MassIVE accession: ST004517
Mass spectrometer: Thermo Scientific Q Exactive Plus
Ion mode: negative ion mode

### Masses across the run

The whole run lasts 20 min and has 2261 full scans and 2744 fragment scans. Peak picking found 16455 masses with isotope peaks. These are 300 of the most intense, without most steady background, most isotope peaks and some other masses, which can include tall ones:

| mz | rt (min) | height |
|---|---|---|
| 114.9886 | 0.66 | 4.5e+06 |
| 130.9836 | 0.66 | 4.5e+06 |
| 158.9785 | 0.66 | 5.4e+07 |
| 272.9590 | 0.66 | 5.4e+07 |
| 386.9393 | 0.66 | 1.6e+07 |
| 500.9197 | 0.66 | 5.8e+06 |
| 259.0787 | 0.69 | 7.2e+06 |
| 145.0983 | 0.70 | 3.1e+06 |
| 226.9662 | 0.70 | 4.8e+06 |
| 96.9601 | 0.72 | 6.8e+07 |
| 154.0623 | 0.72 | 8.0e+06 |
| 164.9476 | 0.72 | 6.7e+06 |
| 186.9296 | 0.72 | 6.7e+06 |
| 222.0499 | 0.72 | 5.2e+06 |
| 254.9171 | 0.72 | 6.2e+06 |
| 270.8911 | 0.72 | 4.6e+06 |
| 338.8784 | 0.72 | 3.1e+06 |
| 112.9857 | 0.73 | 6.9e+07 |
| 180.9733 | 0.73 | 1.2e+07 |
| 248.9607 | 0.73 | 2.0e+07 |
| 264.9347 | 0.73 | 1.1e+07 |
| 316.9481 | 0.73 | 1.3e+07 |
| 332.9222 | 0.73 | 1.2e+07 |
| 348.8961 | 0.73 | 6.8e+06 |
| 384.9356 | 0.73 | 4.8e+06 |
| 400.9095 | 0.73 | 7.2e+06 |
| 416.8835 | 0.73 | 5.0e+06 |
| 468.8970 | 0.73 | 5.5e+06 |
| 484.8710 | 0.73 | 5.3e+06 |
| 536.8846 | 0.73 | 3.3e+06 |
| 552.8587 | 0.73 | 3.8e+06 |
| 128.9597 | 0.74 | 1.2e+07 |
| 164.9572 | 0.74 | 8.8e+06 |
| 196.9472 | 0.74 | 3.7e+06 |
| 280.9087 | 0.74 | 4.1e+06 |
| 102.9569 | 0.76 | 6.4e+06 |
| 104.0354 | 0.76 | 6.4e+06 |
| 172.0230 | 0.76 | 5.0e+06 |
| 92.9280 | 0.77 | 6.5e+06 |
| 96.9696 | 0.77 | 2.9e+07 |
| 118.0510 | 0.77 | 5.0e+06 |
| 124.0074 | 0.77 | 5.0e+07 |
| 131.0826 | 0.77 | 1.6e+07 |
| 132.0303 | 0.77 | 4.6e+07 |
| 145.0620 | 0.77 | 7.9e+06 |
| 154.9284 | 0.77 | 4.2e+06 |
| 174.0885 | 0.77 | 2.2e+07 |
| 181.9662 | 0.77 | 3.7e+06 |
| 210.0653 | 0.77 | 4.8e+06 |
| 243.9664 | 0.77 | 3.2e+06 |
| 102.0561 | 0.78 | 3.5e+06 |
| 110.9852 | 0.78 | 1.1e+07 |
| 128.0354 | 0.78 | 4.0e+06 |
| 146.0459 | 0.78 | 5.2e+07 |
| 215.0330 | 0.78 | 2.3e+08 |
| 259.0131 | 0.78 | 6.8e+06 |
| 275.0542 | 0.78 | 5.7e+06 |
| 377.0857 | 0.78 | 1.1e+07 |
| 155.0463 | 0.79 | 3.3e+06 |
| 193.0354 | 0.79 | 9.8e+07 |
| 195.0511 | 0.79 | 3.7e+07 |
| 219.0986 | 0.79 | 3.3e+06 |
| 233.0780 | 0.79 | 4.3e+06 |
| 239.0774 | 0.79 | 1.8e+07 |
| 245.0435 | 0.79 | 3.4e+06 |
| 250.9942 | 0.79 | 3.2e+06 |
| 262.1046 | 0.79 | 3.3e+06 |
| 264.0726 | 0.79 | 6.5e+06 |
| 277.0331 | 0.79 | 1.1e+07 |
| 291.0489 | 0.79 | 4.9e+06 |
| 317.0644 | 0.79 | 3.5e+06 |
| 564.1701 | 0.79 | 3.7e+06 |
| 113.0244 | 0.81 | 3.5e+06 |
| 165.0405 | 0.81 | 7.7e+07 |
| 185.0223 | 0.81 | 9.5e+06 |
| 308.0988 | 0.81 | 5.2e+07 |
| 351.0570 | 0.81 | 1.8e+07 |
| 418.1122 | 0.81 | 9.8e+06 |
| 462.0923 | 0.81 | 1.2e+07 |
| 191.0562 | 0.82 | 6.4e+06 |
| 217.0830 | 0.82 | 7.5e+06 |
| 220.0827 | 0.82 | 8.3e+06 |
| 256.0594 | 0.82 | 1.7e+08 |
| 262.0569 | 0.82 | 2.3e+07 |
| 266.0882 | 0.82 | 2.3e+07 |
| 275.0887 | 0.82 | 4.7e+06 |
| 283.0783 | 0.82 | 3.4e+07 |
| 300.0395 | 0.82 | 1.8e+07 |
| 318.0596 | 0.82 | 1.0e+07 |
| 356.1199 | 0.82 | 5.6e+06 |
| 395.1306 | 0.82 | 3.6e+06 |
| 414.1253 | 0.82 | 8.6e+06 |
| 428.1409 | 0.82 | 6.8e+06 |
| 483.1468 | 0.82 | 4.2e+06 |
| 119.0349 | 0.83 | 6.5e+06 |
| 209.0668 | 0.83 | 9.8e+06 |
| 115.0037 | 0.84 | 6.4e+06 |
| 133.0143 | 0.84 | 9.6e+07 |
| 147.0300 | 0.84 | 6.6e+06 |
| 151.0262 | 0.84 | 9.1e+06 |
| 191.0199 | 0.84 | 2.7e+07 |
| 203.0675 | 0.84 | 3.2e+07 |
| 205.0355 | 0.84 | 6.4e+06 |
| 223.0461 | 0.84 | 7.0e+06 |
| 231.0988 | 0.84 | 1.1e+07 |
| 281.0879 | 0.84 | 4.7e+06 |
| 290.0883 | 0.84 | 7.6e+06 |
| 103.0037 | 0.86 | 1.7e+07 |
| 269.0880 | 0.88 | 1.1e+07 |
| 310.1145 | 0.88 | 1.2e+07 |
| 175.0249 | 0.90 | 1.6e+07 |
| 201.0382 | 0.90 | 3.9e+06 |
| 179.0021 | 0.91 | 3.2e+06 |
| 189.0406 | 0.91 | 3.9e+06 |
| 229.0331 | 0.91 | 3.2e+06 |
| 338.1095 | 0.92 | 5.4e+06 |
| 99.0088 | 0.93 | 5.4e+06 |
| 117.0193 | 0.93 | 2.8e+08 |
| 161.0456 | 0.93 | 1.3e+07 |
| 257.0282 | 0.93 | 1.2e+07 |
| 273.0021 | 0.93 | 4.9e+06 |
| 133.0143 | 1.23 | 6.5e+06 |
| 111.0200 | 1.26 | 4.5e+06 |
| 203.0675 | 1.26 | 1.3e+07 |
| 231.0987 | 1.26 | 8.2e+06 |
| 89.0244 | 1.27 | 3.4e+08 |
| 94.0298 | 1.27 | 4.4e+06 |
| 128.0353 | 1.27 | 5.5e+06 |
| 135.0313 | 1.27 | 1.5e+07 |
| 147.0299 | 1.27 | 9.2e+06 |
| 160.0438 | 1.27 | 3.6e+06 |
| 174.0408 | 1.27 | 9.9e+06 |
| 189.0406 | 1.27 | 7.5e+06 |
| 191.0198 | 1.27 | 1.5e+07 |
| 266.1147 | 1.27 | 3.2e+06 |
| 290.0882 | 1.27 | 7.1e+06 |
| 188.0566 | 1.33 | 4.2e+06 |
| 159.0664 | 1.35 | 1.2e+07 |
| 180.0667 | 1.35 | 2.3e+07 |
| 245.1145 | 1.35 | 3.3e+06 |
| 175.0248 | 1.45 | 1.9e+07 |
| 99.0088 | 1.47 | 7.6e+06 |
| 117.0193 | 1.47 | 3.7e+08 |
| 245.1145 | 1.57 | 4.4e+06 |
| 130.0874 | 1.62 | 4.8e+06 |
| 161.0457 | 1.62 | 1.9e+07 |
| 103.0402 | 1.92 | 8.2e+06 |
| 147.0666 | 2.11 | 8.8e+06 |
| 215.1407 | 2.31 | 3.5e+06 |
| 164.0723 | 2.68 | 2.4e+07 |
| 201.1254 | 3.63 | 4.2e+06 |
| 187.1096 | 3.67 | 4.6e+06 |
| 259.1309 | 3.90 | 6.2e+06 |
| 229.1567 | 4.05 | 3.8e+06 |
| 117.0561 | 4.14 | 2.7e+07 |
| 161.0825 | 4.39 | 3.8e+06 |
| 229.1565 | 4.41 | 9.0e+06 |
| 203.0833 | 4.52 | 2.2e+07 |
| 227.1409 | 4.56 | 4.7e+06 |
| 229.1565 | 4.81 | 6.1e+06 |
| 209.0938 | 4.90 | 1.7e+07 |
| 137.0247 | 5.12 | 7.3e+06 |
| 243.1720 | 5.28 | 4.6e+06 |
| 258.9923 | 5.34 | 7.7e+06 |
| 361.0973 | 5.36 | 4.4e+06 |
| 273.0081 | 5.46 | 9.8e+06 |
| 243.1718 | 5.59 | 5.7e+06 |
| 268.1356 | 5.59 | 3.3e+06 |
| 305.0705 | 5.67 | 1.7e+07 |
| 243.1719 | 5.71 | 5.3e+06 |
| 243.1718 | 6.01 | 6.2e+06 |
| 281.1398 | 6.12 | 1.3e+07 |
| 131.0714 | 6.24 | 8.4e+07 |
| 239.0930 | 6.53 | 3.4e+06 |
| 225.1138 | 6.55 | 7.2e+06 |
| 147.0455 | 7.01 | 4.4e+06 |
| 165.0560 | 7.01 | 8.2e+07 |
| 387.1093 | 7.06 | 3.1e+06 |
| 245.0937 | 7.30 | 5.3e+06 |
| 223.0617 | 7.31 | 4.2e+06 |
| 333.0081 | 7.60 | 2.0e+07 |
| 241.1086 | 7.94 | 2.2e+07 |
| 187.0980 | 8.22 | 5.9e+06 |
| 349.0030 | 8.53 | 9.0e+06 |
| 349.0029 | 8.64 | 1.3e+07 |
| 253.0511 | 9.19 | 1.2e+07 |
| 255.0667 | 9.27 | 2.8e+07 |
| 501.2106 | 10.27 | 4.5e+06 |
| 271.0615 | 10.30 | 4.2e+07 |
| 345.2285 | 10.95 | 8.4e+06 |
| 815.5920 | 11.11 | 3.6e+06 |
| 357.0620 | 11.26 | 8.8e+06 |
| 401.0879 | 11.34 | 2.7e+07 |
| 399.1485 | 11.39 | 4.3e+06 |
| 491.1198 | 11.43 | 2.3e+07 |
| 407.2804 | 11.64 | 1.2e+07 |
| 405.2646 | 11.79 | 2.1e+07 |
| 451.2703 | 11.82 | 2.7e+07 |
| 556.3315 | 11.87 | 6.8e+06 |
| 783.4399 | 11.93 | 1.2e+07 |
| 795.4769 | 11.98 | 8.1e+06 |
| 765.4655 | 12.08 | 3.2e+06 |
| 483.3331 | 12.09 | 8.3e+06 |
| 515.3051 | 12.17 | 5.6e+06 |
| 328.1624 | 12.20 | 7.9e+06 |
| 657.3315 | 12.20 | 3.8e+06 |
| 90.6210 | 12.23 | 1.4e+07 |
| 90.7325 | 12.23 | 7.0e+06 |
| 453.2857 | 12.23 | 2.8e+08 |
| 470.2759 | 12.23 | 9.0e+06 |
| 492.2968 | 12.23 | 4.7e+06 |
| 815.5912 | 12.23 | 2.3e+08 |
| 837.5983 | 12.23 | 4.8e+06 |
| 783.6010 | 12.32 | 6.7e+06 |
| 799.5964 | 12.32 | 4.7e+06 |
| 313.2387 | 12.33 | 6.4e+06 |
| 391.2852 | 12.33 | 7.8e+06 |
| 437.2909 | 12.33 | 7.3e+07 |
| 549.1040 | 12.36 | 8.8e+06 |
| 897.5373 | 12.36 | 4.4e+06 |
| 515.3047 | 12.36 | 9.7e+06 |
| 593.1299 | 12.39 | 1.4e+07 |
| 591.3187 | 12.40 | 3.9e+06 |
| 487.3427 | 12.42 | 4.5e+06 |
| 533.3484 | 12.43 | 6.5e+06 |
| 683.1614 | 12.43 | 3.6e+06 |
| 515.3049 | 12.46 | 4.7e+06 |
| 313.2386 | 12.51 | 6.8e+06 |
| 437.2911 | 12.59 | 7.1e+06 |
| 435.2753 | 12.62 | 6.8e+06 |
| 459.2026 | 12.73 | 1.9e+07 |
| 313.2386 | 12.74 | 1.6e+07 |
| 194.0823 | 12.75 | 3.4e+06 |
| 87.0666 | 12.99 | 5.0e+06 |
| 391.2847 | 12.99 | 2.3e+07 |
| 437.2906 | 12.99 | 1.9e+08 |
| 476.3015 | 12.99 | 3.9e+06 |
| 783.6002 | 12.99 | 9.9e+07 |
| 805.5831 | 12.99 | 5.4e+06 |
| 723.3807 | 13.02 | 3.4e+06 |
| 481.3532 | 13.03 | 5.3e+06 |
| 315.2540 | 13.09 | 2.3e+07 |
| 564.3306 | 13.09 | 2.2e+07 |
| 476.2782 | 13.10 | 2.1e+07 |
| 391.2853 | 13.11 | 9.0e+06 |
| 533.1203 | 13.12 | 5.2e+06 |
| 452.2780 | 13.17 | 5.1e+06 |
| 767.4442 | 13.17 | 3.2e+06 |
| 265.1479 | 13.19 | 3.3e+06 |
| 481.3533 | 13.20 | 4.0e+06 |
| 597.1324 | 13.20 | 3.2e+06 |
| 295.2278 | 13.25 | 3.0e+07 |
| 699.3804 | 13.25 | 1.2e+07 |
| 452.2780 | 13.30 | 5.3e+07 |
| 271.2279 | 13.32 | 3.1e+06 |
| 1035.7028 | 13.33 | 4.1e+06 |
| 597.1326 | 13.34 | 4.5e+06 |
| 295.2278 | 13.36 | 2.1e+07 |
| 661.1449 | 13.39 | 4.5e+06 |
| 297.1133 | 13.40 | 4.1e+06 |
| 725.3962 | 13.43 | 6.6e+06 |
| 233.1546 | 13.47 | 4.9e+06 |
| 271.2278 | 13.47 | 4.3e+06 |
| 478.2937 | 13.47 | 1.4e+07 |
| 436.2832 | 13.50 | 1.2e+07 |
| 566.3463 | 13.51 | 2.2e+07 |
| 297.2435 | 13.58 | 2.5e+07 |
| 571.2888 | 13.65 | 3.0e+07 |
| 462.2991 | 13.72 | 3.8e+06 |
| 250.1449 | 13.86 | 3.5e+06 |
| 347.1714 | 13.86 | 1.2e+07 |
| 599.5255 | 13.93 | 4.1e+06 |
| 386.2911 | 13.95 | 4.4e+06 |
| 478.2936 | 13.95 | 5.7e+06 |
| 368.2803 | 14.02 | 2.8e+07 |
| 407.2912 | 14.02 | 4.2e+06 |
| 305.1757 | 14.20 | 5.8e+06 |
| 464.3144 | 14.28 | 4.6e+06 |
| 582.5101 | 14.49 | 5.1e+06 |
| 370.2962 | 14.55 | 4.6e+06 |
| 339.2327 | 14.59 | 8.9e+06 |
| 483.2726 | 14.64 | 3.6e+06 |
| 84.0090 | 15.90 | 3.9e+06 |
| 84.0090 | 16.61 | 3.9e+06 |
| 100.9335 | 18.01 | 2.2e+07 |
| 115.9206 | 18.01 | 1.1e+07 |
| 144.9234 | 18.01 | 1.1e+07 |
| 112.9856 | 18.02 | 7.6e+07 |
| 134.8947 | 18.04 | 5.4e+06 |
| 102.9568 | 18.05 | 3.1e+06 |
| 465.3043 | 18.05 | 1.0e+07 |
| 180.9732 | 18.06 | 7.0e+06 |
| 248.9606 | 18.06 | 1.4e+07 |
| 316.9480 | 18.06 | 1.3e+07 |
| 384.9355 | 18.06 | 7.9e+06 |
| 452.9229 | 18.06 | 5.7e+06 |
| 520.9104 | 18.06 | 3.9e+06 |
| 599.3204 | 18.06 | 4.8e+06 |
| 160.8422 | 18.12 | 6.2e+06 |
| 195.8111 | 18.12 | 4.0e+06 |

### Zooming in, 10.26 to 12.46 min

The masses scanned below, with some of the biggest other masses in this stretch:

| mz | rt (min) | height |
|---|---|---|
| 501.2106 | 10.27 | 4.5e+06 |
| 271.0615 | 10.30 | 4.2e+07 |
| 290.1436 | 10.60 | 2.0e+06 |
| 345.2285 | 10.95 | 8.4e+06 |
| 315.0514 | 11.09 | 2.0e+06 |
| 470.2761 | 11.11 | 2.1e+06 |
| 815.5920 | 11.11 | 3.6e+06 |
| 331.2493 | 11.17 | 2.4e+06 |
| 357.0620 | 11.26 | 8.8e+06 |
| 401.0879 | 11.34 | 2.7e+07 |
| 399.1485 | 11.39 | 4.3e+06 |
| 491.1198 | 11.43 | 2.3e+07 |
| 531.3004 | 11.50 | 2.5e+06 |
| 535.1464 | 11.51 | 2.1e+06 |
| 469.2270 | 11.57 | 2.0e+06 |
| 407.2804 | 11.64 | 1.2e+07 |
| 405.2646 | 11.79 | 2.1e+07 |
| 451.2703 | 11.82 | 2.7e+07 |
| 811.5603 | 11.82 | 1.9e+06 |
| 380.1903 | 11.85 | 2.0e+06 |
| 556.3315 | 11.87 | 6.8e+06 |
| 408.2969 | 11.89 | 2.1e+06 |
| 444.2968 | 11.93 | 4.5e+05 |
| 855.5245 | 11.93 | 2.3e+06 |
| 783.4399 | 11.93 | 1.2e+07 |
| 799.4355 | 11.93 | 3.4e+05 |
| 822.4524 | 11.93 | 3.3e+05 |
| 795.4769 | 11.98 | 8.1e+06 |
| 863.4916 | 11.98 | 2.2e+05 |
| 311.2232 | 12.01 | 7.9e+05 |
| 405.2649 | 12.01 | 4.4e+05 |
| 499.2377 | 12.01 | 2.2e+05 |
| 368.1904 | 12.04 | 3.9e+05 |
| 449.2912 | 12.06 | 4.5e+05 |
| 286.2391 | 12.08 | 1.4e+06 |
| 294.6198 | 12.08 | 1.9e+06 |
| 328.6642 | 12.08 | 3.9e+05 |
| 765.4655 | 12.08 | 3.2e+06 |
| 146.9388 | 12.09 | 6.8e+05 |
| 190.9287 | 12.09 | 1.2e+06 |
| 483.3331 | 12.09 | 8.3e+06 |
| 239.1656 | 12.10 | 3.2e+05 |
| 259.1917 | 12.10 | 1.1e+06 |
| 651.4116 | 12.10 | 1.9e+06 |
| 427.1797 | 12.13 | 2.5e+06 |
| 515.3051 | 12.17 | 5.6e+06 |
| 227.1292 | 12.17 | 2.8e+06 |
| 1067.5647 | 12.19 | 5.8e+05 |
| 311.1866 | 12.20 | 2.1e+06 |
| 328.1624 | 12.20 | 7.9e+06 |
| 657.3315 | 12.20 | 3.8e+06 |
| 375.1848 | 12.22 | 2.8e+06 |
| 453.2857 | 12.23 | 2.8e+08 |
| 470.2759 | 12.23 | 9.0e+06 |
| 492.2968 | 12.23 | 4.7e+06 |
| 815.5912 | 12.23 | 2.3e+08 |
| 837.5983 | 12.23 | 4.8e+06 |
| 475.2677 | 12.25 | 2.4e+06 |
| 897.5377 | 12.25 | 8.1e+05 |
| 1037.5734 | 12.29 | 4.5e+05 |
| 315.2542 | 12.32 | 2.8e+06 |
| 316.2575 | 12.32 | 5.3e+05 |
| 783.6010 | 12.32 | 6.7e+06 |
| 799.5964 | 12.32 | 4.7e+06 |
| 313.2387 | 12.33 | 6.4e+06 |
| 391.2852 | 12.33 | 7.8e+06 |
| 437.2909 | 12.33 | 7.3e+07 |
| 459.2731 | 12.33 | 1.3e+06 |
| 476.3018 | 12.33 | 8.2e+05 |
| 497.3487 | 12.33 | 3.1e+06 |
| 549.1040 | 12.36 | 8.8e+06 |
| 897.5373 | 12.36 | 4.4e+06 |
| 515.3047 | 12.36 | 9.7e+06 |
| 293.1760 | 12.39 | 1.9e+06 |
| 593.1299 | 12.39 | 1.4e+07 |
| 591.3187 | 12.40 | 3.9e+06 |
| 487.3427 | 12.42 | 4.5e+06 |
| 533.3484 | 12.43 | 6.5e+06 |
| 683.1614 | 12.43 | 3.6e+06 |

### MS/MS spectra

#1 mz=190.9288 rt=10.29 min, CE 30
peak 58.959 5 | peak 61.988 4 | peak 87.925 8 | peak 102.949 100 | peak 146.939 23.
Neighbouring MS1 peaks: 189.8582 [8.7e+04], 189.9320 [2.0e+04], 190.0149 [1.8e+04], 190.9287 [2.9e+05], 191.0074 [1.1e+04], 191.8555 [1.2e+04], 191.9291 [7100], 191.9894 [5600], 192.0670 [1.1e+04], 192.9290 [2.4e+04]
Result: Reads as inorganic or metal-containing ion. Estimated probability 0.80.

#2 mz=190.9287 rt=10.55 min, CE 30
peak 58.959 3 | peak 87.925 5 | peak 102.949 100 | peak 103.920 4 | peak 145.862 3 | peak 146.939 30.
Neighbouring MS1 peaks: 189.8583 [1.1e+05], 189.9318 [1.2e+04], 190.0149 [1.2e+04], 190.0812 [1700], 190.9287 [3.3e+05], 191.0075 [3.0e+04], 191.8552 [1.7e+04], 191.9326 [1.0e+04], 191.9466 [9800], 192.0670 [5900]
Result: Reads as inorganic or metal-containing ion. Estimated probability 0.80.

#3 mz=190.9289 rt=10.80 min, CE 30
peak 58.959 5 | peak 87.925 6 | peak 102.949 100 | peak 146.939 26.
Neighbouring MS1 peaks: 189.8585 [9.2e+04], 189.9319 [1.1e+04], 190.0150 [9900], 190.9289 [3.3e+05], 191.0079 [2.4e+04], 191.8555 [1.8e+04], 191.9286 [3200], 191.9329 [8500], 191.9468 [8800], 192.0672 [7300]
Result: Reads as inorganic or metal-containing ion. Estimated probability 0.80.

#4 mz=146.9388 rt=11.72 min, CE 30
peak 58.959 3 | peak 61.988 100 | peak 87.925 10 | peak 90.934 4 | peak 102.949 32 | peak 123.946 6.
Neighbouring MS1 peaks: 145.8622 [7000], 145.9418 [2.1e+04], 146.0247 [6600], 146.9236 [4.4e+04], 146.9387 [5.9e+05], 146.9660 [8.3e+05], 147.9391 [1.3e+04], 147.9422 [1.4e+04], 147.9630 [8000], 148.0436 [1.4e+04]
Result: Reads as inorganic or metal-containing ion. Estimated probability 0.80. The spectrum may be mixed.

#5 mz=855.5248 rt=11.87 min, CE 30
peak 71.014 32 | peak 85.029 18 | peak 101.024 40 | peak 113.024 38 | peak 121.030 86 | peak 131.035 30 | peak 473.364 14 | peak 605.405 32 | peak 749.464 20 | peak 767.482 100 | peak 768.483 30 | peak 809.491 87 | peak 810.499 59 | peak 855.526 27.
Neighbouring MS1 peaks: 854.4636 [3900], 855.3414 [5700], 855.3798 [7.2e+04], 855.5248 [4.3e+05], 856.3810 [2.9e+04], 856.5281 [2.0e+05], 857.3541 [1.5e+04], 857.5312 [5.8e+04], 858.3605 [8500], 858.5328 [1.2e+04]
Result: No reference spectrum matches. Formula: undetermined.

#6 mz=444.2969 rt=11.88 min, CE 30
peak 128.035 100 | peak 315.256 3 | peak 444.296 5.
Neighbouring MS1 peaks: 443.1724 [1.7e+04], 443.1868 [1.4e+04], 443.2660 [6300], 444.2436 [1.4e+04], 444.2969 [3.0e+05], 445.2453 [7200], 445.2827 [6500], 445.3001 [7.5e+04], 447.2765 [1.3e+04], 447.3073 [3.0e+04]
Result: Tentative composition C23H42NO7-. Estimated probability 0.78. Likely class: Carboxylic acids and derivatives.
Peak assignments: m/z 128.035 C5H6NO3- | m/z 444.296 C23H42NO7- (precursor)

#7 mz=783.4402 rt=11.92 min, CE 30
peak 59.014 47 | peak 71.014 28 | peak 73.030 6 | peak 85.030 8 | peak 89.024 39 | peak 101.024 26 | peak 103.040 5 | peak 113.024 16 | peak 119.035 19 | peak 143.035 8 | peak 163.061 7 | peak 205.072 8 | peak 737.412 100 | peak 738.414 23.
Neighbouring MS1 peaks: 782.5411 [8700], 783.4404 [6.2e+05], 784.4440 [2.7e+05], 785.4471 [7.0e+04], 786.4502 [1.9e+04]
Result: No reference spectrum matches. Formula: undetermined.

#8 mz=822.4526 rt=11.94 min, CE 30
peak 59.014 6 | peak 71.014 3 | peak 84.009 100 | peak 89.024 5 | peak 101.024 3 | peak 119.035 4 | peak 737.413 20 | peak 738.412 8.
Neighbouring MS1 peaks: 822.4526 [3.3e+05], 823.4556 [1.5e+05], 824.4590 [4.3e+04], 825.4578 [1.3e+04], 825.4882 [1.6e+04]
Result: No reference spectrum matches. Formula: undetermined.

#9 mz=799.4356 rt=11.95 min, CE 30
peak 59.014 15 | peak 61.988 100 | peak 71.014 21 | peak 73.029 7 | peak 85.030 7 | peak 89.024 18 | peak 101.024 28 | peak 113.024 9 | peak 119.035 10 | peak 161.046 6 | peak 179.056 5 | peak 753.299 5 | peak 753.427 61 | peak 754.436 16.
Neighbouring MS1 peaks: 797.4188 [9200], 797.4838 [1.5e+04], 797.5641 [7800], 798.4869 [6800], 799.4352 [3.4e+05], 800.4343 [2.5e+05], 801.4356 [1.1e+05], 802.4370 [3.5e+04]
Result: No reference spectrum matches. Formula: undetermined. Neutral losses: CH2O2 to 753.427.

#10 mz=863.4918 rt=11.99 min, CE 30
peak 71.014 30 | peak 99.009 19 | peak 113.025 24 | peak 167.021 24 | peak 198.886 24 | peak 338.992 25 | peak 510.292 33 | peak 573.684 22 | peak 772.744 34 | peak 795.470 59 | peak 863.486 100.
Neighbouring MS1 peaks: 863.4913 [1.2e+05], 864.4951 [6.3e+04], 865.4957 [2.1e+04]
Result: Tentative composition C43H72N2NaO14-. This ion alone may not settle the call. Estimated probability 0.68.
Peak assignments: m/z 71.014 C3H3O2- | m/z 99.009 C4H3O3- | m/z 113.025 C5H5O3- | m/z 167.021 C4H7O7- | m/z 863.486 C43H72N2NaO14- (precursor)

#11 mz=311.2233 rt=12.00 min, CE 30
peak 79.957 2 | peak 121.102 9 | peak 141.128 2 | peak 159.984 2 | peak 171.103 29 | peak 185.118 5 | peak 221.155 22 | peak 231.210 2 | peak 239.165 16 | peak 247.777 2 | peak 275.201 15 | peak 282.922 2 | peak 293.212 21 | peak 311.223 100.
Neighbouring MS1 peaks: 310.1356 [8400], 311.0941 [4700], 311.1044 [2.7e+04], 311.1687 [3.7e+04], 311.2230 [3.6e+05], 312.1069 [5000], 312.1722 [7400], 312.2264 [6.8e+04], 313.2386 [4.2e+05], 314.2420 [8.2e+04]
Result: A weak lead: FA 18:2;O2, C18H32O4, [M-H]-. Estimated probability 0.74.
Peak assignments: m/z 121.102 C9H13- (C9H18O4 lost) | m/z 141.128 C9H17O- (C9H14O3 lost) | m/z 171.103 C9H15O3- (C9H16O lost) | m/z 185.118 C10H17O3- (C8H14O lost) | m/z 221.155 C14H21O2- (C4H10O2 lost) | m/z 239.165 C14H23O3- (C4H8O lost) | m/z 275.201 C18H27O2- (2 H2O lost) | m/z 293.212 C18H29O3- (H2O lost) | m/z 311.223 C18H31O4- (precursor)

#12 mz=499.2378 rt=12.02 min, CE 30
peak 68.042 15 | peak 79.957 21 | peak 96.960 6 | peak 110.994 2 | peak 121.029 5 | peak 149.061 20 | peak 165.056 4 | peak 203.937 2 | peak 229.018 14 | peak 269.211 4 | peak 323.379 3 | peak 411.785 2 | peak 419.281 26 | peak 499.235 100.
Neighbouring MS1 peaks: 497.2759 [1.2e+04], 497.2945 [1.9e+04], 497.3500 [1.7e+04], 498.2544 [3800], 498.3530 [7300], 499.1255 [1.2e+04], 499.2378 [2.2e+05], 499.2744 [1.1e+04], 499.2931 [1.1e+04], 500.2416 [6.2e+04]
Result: Ion C25H39O8S-, likely [M-H]- of C25H40O8S; structure open. Estimated probability 0.96.
Peak assignments: m/z 96.960 HO4S- | m/z 121.029 C7H5O2- | m/z 149.061 C9H9O2- | m/z 165.056 C9H9O3- | m/z 229.018 C9H9O5S- | m/z 269.211 C16H29O3- | m/z 419.281 C25H39O5- (SO3 lost) | m/z 499.235 C25H39O8S- (precursor)

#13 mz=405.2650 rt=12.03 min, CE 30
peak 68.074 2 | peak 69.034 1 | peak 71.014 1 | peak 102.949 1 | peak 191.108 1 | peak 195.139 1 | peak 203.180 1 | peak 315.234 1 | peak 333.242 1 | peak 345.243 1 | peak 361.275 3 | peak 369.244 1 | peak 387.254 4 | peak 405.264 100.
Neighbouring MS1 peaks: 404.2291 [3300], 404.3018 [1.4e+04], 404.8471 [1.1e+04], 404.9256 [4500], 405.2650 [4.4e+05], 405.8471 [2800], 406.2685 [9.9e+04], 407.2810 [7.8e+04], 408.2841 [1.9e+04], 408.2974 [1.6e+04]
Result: Composition C24H37O5-; not identified further. Estimated probability 1.00.
Peak assignments: m/z 69.034 C4H5O- | m/z 71.014 C3H3O2- | m/z 191.108 C12H15O2- | m/z 195.139 C12H19O2- | m/z 203.180 C15H23- | m/z 315.234 C21H31O2- (C3H6O3 lost) | m/z 333.242 C21H33O3- (C3H4O2 lost) | m/z 345.243 C22H33O3- (C2H4O2 lost) | m/z 361.275 C23H37O3- (CO2 lost) | m/z 369.244 C24H33O3- (2 H2O lost) | m/z 387.254 C24H35O4- (H2O lost) | m/z 405.264 C24H37O5- (precursor)

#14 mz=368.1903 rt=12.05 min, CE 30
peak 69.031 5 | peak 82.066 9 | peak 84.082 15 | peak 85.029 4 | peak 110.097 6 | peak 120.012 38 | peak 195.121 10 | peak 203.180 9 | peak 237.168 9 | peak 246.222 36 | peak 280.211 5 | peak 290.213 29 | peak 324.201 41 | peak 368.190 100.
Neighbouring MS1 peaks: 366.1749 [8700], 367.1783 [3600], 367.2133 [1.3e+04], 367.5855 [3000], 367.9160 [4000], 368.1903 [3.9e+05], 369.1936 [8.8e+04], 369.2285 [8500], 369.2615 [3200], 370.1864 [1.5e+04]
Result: Ion C19H30NO4S-, likely [M-H]- of C19H31NO4S; structure open. Estimated probability 0.95.
Peak assignments: m/z 82.066 C5H8N- | m/z 84.082 C5H10N- | m/z 85.029 C4H5O2- | m/z 110.097 C7H12N- | m/z 120.012 C3H6NO2S- | m/z 195.121 C12H19S- (C7H11NO4 lost) | m/z 203.180 C15H23- (C4H7NO4S lost) | m/z 237.168 C15H25S- (C4H5NO4 lost) | m/z 246.222 C17H28N- (C2H2O4S lost) | m/z 280.211 C17H30NS- (C2O4 lost) | m/z 290.213 C18H28NO2- (CH2O2S lost) | m/z 324.201 C18H30NO2S- (CO2 lost) | m/z 368.190 C19H30NO4S- (precursor)
Possible structures for C19H31NO4S [M-H]- (probability): CC(=CCCC(C)=CCNC(CS)C(=O)O)CCC=C(C)CC(=O)O: 18% | none of these: 82%

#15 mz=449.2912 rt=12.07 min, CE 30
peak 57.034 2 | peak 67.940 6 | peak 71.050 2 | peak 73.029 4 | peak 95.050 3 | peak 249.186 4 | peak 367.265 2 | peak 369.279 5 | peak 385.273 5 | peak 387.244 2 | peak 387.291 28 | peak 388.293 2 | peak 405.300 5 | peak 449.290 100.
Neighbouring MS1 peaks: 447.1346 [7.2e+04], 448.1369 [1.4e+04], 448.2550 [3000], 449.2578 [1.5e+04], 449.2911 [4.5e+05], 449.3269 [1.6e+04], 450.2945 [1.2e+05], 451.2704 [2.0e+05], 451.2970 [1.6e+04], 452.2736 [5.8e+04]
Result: Ion C26H41O6-, likely [M-H]- of C26H42O6; structure open. Estimated probability 0.97. Likely class: Steroids and steroid derivatives.
Peak assignments: m/z 57.034 C3H5O- | m/z 71.050 C4H7O- | m/z 73.029 C3H5O2- | m/z 95.050 C6H7O- | m/z 249.186 C16H25O2- | m/z 367.265 C25H35O2- | m/z 369.279 C25H37O2- (CH4O4 lost) | m/z 385.273 C25H37O3- (CH2O2 + H2O lost) | m/z 387.291 C25H39O3- (CH2O3 lost) | m/z 405.300 C25H41O4- (CO2 lost) | m/z 449.290 C26H41O6- (precursor)

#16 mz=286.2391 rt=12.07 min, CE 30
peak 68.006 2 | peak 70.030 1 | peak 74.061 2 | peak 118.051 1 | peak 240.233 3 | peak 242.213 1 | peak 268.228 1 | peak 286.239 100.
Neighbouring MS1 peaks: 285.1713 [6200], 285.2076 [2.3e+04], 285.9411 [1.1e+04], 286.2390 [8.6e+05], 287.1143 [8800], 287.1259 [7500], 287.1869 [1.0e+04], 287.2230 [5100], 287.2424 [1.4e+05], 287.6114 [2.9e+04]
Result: Composition C16H32NO3-; not identified further. Estimated probability 1.00. Likely class: Carboxylic acids and derivatives.
Peak assignments: m/z 70.030 C3H4NO- | m/z 74.061 C3H8NO- | m/z 118.051 C4H8NO3- (C12H24 lost) | m/z 240.233 C15H30NO- (CH2O2 lost) | m/z 242.213 C14H28NO2- (C2H4O lost) | m/z 268.228 C16H30NO2- (H2O lost) | m/z 286.239 C16H32NO3- (precursor)

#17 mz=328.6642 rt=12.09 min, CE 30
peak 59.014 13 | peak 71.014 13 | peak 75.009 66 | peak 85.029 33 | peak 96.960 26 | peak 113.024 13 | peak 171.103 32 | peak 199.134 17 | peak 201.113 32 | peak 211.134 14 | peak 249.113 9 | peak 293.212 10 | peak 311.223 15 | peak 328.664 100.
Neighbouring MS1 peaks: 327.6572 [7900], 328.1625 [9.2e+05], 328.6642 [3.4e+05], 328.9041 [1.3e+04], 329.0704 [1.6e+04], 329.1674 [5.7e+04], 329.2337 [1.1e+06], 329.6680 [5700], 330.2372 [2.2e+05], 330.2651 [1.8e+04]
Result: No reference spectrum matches. Formula: undetermined. The spectrum may be mixed.

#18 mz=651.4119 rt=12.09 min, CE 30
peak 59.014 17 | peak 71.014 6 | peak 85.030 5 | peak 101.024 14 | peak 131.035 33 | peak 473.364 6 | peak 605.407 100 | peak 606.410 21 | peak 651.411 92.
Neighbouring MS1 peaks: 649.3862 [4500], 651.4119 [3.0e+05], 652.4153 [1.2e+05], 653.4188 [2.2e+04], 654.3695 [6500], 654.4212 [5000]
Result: Composition C36H59O10-; not identified further. Estimated probability 1.00. Likely class: Prenol lipids.
Peak assignments: m/z 59.014 C2H3O2- | m/z 71.014 C3H3O2- | m/z 85.030 C4H5O2- | m/z 101.024 C4H5O3- | m/z 131.035 C5H7O4- | m/z 473.364 C30H49O4- (C6H10O6 lost) | m/z 605.407 C35H57O8- (CH2O2 lost) | m/z 651.411 C36H59O10- (precursor)

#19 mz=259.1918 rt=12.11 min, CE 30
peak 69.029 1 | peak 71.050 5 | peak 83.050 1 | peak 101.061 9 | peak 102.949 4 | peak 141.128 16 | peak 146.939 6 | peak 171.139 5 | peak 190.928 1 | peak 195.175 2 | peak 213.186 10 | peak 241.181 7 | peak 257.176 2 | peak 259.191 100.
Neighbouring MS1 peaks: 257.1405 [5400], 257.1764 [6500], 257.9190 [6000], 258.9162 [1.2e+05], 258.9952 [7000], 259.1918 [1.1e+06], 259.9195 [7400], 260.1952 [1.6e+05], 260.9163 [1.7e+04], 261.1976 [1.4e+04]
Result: Composition C14H27O4-; not identified further. Estimated probability 1.00. Likely class: Fatty Acyls.
Peak assignments: m/z 71.050 C4H7O- (C10H20O3 lost) | m/z 83.050 C5H7O- (C9H20O3 lost) | m/z 101.061 C5H9O2- (C9H18O2 lost) | m/z 141.128 C9H17O- (C5H10O3 lost) | m/z 171.139 C10H19O2- (C4H8O2 lost) | m/z 195.175 C13H23O- (CH2O2 + H2O lost) | m/z 213.186 C13H25O2- (CH2O2 lost) | m/z 241.181 C14H25O3- (H2O lost) | m/z 259.191 C14H27O4- (precursor)

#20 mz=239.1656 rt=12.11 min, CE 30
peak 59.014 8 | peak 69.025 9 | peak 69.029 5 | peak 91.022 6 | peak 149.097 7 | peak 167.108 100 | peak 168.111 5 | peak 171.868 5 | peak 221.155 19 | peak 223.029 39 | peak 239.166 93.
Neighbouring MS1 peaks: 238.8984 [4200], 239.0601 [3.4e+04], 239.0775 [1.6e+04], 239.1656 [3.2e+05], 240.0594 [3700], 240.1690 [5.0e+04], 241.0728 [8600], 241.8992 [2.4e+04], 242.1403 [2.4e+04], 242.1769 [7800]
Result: A weak lead: FA 14:2;O, C14H24O3, [M-H]-. Estimated probability 0.57.
Peak assignments: m/z 59.014 C2H3O2- (C12H20O lost) | m/z 149.097 C10H13O- (C4H10O2 lost) | m/z 167.108 C10H15O2- (C4H8O lost) | m/z 221.155 C14H21O2- (H2O lost) | m/z 239.166 C14H23O3- (precursor)

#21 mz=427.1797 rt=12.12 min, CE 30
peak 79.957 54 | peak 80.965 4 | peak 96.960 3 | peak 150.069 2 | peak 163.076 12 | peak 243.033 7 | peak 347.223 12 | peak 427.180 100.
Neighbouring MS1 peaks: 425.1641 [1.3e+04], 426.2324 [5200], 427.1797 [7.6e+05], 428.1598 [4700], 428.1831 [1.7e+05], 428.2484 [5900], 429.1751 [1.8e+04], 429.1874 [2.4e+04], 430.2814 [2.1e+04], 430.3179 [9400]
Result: Ion C21H31O7S-, likely [M-H]- of C21H32O7S; structure open. Estimated probability 0.98.
Peak assignments: m/z 80.965 HO3S- | m/z 96.960 HO4S- | m/z 163.076 C10H11O2- | m/z 243.033 C10H11O5S- (C11H20O2 lost) | m/z 347.223 C21H31O4- (SO3 lost) | m/z 427.180 C21H31O7S- (precursor)
Possible structures for C21H32O7S [M-H]- (probability): Cc1c(C)c2c(c(C)c1OS(=O)(=O)O)CCC(C)(CCCC(C)CCC(=O)O)O2 (in silico): 19% | none of these: 81%

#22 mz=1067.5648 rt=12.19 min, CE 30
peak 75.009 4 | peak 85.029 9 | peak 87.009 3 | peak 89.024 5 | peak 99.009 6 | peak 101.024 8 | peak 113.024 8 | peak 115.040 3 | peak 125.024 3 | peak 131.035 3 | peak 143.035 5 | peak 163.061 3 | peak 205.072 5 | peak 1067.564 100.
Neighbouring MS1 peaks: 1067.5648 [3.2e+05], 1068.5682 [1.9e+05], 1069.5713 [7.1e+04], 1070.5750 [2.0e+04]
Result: Ion C51H87O23-, likely [M-H]- of C51H88O23; structure open. This ion alone may not settle the call. Estimated probability 0.70.
Peak assignments: m/z 75.009 C2H3O3- | m/z 85.029 C4H5O2- | m/z 87.009 C3H3O3- | m/z 89.024 C3H5O3- | m/z 99.009 C4H3O3- | m/z 101.024 C4H5O3- | m/z 113.024 C5H5O3- | m/z 115.040 C5H7O3- | m/z 125.024 C6H5O3- | m/z 131.035 C5H7O4- | m/z 143.035 C6H7O4- | m/z 163.061 C6H11O5- | m/z 205.072 C8H13O6- | m/z 1067.564 C51H87O23- (precursor)

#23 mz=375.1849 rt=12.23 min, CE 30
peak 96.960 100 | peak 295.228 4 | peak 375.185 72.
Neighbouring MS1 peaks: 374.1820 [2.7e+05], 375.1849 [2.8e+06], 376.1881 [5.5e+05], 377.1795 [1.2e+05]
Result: Ion C18H31O6S-, likely [M-H]- of C18H32O6S; structure open. Estimated probability 0.71.
Peak assignments: m/z 96.960 HO4S- | m/z 295.228 C18H31O3- (SO3 lost) | m/z 375.185 C18H31O6S- (precursor)

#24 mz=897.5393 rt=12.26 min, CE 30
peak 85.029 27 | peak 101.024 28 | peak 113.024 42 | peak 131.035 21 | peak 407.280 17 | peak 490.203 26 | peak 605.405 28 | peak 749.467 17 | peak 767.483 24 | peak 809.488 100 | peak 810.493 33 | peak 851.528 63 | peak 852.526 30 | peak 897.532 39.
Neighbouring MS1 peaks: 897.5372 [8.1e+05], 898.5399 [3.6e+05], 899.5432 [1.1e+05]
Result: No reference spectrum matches. Formula: undetermined.

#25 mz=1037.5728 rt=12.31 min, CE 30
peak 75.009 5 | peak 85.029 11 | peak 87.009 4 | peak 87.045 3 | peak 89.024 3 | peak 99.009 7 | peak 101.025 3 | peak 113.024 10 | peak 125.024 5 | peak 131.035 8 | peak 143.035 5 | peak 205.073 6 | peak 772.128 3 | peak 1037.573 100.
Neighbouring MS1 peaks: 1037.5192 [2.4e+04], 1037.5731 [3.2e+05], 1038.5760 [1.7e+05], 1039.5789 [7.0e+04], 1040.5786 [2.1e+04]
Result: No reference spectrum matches. Formula: undetermined.

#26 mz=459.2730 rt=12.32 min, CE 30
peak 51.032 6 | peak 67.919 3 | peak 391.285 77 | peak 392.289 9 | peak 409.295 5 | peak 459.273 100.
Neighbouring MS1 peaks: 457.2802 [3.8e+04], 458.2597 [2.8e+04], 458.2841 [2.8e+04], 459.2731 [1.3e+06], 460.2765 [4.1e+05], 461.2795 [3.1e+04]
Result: Composition C25H40NaO6-; not identified further. This ion alone may not settle the call. Estimated probability 0.91.
Peak assignments: m/z 391.285 C24H39O4- (CHNaO2 lost) | m/z 459.273 C25H40NaO6- (precursor)

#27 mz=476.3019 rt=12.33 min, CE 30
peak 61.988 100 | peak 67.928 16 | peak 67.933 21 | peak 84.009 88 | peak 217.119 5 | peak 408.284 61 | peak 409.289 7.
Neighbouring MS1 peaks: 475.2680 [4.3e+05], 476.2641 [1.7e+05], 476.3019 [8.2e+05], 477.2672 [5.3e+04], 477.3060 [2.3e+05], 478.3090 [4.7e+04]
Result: Composition C27H42NO6-; not identified further. This ion alone may not settle the call. Estimated probability 0.92.
Peak assignments: m/z 84.009 C3H2NO2-

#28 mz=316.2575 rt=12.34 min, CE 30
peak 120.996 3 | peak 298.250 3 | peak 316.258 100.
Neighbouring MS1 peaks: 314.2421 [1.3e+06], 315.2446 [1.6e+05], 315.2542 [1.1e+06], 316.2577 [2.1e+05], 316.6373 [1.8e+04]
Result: Tentative composition C18H35O4-. What was isolated is the M+1 isotope of that ion.

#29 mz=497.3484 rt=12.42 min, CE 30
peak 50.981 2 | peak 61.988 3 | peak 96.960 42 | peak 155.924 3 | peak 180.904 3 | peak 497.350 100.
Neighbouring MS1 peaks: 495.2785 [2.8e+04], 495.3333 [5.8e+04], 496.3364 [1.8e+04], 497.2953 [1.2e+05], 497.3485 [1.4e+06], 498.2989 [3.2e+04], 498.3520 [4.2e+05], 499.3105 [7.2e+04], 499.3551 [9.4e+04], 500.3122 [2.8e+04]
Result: Tentative composition C28H49O7-. This scan alone may not settle the call.

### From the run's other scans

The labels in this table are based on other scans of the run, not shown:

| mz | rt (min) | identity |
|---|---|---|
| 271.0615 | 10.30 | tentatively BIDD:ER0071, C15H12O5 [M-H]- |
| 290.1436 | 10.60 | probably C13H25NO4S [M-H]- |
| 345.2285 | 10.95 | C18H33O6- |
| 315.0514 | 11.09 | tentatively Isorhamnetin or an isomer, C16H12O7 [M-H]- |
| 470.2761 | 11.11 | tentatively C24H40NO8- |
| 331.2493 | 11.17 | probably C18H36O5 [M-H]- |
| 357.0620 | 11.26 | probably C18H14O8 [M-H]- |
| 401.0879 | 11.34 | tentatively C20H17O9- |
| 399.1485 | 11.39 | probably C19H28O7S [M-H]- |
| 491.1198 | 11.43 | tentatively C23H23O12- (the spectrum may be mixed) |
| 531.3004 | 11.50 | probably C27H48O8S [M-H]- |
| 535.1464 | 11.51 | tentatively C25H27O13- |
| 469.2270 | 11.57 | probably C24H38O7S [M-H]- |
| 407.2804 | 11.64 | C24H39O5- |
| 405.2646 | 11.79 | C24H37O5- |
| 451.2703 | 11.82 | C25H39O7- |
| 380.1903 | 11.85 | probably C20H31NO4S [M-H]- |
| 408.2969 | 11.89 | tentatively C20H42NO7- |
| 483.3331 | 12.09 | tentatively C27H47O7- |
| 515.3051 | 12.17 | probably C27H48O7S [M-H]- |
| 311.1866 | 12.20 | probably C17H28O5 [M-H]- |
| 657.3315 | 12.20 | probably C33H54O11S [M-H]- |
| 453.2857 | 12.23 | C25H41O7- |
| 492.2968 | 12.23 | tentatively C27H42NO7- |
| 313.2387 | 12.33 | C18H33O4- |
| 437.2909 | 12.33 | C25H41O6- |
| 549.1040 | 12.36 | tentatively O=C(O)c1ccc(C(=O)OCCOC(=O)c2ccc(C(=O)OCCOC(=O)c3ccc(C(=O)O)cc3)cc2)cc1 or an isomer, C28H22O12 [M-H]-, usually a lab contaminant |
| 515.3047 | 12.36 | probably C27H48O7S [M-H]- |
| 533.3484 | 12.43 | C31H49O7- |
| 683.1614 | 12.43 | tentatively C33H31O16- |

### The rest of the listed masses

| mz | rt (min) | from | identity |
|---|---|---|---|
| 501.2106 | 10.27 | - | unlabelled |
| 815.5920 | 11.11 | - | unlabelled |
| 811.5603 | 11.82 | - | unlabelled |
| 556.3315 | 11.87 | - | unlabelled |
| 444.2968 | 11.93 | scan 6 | tentatively C23H42NO7- |
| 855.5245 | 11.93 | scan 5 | unlabelled |
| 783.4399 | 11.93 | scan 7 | unlabelled |
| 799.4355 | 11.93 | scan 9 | unlabelled |
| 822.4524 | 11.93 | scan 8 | unlabelled |
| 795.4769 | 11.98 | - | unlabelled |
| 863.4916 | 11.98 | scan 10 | tentatively C43H72N2NaO14- |
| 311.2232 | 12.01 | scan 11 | tentatively FA 18:2;O2, C18H32O4 [M-H]- |
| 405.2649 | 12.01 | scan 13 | C24H37O5- |
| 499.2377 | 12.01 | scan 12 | probably C25H40O8S [M-H]- |
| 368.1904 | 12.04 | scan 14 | probably C19H31NO4S [M-H]- |
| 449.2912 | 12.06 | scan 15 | probably C26H42O6 [M-H]- |
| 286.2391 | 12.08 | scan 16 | C16H32NO3- |
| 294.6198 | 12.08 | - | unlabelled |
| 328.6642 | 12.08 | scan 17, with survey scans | probably an isotope peak of 328.1625 |
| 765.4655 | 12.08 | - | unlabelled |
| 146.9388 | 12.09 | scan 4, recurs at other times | probably an inorganic or metal-containing ion (perhaps background, or a peak's tail) |
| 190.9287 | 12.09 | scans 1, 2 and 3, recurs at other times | probably an inorganic or metal-containing ion (perhaps background, or a peak's tail) |
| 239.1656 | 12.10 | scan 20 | tentatively FA 14:2;O, C14H24O3 [M-H]- |
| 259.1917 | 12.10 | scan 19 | C14H27O4- |
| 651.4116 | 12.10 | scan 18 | C36H59O10- |
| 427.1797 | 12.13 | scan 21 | probably C21H32O7S [M-H]- |
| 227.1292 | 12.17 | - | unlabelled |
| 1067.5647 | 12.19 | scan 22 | probably C51H88O23 [M-H]- |
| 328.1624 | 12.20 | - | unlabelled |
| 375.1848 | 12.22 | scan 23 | probably C18H32O6S [M-H]- |
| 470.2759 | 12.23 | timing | probably [M+NO3]- of the molecule that gives 453.2857 (C24H40O5) |
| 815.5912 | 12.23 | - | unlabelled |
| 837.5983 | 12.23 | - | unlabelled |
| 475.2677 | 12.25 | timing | probably [M-H+HCOONa]- of the molecule that gives 453.2857 (C24H40O5) |
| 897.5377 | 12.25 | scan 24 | unlabelled |
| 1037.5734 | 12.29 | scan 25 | unlabelled |
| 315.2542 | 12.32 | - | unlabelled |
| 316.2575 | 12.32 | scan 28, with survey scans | probably an isotope peak of 315.2542 |
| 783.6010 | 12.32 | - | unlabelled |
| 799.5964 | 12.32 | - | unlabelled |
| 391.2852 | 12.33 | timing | probably [M-H]- of the molecule that gives 437.2909 (C24H40O4) |
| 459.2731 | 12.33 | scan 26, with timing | probably [M-H+HCOONa]- of the molecule that gives 437.2909 (C24H40O4) |
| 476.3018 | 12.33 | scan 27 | probably C27H42NO6- |
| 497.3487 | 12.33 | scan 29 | tentatively C28H49O7- |
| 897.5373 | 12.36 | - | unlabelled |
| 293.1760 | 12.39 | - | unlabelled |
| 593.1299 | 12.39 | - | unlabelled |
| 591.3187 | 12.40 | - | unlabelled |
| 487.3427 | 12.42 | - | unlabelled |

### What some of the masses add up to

- At 12.23 min, 3 masses probably come from one molecule, C24H40O5: 453.2857 [M+HCOO]-, 470.2759 [M+NO3]- and 475.2677 [M-H+HCOONa]-.
- At 12.33 min, 3 masses probably come from one molecule, C24H40O4: 437.2909 [M+HCOO]-, 391.2852 [M-H]- and 459.2731 [M-H+HCOONa]-.